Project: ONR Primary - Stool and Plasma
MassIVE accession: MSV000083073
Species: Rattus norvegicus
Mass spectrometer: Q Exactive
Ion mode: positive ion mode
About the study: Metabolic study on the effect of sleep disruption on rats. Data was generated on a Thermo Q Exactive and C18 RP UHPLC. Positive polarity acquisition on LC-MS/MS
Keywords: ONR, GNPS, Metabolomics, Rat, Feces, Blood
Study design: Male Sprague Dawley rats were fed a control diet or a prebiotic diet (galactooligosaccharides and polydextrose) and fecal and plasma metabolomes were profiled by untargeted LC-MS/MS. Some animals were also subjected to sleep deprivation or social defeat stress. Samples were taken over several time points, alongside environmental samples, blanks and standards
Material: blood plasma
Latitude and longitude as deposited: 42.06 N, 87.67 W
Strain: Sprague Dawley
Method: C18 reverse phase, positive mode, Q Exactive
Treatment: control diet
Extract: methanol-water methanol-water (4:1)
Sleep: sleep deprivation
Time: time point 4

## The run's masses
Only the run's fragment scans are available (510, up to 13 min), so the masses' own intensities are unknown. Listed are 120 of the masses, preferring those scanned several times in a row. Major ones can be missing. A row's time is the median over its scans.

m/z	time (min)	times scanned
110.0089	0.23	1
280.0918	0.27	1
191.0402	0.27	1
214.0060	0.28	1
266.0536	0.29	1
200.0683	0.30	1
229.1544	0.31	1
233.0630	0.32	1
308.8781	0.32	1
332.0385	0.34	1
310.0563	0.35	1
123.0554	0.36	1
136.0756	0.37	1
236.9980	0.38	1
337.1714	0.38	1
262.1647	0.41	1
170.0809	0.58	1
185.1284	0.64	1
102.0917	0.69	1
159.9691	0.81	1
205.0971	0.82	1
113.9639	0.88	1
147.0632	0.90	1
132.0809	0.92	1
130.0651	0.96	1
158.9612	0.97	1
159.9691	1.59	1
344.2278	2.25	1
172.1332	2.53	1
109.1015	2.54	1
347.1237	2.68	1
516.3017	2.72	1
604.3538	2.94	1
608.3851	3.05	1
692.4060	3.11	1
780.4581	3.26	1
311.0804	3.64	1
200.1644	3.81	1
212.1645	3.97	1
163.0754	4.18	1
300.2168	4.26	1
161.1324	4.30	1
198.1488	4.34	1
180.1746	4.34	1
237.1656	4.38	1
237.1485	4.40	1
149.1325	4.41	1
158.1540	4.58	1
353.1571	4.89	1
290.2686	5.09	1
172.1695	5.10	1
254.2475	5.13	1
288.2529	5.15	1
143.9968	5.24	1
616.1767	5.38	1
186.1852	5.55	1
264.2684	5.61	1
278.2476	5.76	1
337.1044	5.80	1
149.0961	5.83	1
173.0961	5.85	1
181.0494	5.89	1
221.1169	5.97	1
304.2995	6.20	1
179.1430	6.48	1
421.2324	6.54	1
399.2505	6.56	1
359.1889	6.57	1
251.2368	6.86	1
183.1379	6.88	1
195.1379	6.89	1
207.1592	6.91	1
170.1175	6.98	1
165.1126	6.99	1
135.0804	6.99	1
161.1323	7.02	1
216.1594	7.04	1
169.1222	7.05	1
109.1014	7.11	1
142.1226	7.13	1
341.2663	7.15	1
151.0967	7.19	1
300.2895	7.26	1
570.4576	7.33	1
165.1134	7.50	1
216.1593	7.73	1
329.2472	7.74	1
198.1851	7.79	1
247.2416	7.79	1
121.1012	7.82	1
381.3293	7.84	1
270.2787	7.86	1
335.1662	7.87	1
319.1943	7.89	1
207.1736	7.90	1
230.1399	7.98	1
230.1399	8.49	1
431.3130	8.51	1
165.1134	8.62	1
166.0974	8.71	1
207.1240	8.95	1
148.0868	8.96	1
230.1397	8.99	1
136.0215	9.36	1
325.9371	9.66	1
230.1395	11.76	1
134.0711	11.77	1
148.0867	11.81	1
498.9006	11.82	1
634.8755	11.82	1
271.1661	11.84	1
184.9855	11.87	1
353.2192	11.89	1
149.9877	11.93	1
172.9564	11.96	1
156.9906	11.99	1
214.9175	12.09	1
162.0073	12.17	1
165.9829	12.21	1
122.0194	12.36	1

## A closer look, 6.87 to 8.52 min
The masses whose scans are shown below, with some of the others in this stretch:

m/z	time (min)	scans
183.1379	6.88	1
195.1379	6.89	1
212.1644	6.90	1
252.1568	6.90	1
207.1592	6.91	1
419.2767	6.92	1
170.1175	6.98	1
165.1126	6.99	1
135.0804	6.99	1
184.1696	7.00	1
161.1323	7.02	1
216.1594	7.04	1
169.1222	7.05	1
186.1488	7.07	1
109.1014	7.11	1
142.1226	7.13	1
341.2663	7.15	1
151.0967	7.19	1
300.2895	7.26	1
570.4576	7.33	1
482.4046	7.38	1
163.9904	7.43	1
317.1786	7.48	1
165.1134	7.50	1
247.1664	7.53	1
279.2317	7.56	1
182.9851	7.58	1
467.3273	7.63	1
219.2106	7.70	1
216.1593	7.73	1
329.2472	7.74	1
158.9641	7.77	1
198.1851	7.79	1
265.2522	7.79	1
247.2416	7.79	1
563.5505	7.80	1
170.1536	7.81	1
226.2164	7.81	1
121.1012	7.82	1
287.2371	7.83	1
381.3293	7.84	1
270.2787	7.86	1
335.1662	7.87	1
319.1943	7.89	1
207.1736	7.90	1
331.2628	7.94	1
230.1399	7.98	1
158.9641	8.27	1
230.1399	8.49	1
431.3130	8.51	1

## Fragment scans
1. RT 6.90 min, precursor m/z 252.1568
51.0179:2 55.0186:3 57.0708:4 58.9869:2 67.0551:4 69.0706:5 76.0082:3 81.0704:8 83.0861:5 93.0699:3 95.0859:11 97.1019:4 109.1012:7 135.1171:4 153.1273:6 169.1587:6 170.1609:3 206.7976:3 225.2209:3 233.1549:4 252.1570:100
The ion is C12H23NNaO3+. Another ion of the same compound would help confirm this.

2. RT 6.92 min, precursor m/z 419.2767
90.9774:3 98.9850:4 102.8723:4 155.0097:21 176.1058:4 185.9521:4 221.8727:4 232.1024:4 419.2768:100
The ion is C23H40NaO5+. Another ion of the same compound would help confirm this.

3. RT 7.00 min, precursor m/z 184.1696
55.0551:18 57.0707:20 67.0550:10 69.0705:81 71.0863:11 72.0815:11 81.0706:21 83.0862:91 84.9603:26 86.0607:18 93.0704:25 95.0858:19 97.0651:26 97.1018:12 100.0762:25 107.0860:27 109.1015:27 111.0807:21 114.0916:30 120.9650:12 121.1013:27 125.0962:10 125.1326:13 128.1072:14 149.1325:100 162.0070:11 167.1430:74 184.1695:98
Assigned ions: 149.1325 C11H17+, 83.0862 C6H11+, 69.0705 C5H9+. The ion is C11H22NO+.
Structure candidates for C11H23NO2 [M+H-H2O]+, most likely first: 3-hydroxyundecanamide, CCCCCCCCC(O)CC(N)=O 0.23; something else 0.77

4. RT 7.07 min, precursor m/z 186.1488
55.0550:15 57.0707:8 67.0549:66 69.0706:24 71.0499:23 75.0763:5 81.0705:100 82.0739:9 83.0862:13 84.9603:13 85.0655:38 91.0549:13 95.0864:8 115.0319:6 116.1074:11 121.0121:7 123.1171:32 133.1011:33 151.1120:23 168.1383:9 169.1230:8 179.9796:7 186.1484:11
Neutral losses: H2O + NH3 to 151.1120. Assigned product ions: 81.0705 C6H9+, 67.0549 C5H7+. C10H20NO2+; most likely C10H19NO2 as [M+H]+. No structure assigned.
Structure candidates for C10H19NO2 [M+H]+, most likely first: Atagabalin, CC1CC(CN)(CC(=O)O)CC1C 0.14; 9-oxodecanamide, CC(=O)CCCCCCCC(N)=O 0.10; 10-aminodec-4-enoic acid, NCCCCCC=CCCC(=O)O 0.05; something else 0.71

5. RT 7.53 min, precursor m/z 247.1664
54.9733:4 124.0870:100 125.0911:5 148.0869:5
The ion is C12H19N6+.

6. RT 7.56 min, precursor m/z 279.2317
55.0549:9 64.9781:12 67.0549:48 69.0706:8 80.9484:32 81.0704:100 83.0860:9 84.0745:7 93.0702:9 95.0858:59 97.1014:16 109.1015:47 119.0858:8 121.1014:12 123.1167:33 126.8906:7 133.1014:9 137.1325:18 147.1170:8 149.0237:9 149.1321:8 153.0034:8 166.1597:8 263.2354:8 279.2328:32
The ion is C18H31O2+.

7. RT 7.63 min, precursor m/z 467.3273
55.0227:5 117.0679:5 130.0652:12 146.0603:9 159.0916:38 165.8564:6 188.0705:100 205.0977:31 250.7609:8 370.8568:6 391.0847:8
Fragments: 205.0977 C11H13N2O2+, 188.0705 C11H10NO2+, 159.0916 C10H11N2+, 130.0652 C9H8N+. Tentatively the lipid FA 18:2 amide of tryptophan (C29H42N2O3, [M+H]+).

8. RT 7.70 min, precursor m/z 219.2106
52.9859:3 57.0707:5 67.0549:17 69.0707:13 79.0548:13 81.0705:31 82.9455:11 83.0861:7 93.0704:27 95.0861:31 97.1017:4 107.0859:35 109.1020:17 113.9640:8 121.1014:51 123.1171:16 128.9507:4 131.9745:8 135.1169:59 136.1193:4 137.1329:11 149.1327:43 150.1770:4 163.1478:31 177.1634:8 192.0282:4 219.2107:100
The ion is C16H27+.

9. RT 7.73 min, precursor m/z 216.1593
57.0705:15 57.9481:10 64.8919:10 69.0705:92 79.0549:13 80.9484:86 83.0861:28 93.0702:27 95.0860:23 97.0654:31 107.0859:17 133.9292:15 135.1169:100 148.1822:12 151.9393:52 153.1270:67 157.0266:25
The ion is C11H22NO3+.

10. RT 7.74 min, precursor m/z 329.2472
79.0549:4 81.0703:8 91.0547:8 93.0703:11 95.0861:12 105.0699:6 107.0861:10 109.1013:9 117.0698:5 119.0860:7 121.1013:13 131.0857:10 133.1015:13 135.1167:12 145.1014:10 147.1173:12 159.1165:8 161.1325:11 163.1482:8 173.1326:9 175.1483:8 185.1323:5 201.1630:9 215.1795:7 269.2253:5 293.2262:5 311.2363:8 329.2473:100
The ion is C22H33O2+.

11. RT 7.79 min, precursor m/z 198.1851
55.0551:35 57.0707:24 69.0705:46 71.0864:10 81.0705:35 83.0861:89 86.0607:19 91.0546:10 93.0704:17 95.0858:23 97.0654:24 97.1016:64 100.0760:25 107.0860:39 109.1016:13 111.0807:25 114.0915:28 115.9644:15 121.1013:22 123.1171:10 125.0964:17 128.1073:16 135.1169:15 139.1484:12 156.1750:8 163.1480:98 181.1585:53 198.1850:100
The ion is C12H24NO+.

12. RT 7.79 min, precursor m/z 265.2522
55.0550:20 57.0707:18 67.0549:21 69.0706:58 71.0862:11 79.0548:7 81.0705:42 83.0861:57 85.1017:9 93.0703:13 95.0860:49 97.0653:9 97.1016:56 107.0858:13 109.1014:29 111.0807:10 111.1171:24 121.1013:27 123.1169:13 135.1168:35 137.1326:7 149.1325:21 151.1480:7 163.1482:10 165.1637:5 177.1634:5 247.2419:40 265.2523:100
C18H33O+; most likely C18H34O2 as [M+H-H2O]+. No structure assigned.

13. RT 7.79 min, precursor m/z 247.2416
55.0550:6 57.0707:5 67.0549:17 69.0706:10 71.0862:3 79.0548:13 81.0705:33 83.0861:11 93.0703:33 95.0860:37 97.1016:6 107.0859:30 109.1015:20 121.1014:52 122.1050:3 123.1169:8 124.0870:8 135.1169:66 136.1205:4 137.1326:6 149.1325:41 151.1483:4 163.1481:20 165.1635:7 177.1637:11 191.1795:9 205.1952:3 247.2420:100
Comes out with scan 12, and the two masses fit one molecule, C18H34O2, as [M+H-H2O]+ there and [M+H-2H2O]+ here. The ion is then C18H31+.

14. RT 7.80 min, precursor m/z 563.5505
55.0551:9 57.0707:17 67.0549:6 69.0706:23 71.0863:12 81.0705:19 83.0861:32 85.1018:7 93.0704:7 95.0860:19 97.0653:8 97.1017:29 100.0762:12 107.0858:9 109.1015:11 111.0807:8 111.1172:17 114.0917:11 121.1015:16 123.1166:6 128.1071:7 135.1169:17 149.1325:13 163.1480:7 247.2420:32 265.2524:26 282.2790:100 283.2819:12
Fragments: 282.2790 C18H36NO+, 247.2420 C18H31+. The ion is C36H71N2O2+.

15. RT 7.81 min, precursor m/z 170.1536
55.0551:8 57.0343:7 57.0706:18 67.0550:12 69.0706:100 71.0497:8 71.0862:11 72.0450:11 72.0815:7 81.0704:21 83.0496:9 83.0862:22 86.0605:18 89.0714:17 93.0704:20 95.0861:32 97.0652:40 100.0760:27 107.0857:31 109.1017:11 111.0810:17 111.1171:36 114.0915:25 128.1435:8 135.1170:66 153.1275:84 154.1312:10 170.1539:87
Assigned ions: 153.1275 C10H17O+, 135.1170 C10H15+, 111.1171 C8H15+, 97.0652 C6H9O+, 95.0861 C7H11+, 69.0706 C5H9+. The ion is C10H20NO+.

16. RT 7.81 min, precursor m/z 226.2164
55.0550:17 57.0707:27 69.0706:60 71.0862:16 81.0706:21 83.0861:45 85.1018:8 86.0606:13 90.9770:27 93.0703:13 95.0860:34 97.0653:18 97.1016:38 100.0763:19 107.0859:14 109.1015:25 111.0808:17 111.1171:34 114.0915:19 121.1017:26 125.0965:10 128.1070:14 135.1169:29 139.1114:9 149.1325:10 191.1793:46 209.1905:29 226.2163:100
Peaks explained: 191.1793 C14H23+, 97.1016 C7H13+, 83.0861 C6H11+, 69.0706 C5H9+. The ion is C14H28NO+. Class: Fatty Acyls.

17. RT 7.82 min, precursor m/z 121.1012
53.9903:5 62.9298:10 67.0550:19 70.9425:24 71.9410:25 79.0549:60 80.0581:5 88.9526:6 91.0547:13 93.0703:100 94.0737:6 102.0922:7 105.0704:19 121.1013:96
The ion is C9H13+.

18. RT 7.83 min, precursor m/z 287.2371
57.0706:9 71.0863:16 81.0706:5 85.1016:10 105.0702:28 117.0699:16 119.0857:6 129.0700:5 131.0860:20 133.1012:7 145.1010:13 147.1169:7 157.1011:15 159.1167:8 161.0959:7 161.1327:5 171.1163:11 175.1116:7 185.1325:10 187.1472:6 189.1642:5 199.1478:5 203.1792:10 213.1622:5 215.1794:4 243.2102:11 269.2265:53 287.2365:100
Peaks explained: 269.2265 C20H29+, 157.1011 C12H13+, 131.0860 C10H11+, 117.0699 C9H9+, 105.0702 C8H9+, 71.0863 C5H11+. The ion is C20H31O+.

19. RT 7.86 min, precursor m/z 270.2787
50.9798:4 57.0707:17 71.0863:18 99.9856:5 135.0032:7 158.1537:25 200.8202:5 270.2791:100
Fragments: 158.1537 C9H20NO+, 71.0863 C5H11+. C17H36NO+; most likely C17H35NO as [M+H]+. No structure assigned.
Structure candidates for C17H35NO [M+H]+, most likely first: N,N-bis(2-ethylhexyl)formamide, CCCCC(CC)CN(C=O)CC(CC)CCCC 0.24; N-octylnonanamide, CCCCCCCCNC(=O)CCCCCCCC 0.06; N,N-dioctylformamide, CCCCCCCCN(C=O)CCCCCCCC 0.04; something else 0.66

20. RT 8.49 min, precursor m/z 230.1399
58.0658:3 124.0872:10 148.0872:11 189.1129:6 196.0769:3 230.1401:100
Fragments: 148.0872 C8H10N3+, 124.0872 C6H10N3+, 58.0658 C3H8N+. The ion is C12H16N5+.

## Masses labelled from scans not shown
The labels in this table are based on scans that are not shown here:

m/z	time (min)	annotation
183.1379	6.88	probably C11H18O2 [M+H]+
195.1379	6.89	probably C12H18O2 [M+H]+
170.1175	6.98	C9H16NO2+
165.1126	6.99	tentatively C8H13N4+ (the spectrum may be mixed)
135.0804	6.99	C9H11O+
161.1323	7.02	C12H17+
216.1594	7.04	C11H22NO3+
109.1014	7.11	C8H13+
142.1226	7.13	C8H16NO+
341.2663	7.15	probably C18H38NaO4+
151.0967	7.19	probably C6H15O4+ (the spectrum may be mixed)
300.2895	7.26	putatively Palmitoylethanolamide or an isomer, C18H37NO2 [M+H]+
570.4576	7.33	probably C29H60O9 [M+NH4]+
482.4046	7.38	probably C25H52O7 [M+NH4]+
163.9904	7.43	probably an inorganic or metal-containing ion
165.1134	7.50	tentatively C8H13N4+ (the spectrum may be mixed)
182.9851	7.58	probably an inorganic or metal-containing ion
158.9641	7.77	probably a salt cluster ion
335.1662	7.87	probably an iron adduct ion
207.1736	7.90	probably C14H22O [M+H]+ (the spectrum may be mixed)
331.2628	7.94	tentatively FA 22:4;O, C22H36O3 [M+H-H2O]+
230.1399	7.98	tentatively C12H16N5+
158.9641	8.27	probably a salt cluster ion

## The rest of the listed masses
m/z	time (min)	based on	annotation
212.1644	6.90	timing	probably [M+NH4]+ of the molecule that gives 195.1379 (C12H18O2)
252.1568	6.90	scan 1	probably C12H23NNaO3+
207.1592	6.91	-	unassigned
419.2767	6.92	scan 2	probably C23H40NaO5+
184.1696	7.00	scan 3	C11H22NO+
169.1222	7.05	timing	probably [M+H-NH3]+ of the molecule that gives 186.1488 (C10H19NO2)
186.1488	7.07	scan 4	probably C10H19NO2 [M+H]+
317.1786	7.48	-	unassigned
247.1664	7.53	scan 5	C12H19N6+
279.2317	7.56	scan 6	C18H31O2+
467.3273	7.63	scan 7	tentatively FA 18:2 amide of tryptophan, C29H42N2O3 [M+H]+
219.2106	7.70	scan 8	C16H27+
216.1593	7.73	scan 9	C11H22NO3+
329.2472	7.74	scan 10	C22H33O2+
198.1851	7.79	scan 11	C12H24NO+
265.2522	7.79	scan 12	probably C18H34O2 [M+H-H2O]+
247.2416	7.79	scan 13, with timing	probably [M+H-2H2O]+ of the molecule that gives 265.2522 (C18H34O2)
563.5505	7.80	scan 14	C36H71N2O2+
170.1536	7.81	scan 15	C10H20NO+
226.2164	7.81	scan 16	C14H28NO+
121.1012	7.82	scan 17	C9H13+
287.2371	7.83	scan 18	C20H31O+
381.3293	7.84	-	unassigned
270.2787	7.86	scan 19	probably C17H35NO [M+H]+
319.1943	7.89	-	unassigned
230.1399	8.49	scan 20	C12H16N5+
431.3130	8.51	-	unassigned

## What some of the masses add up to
- At 6.89 min, 2 masses probably come from one molecule, C12H18O2: 195.1379 [M+H]+ and 212.1644 [M+NH4]+.
- At 7.07 min, 2 masses probably come from one molecule, C10H19NO2: 186.1488 [M+H]+ and 169.1222 [M+H-NH3]+.
- At 7.79 min, 2 masses probably come from one molecule, C18H34O2: 265.2522 [M+H-H2O]+ and 247.2416 [M+H-2H2O]+.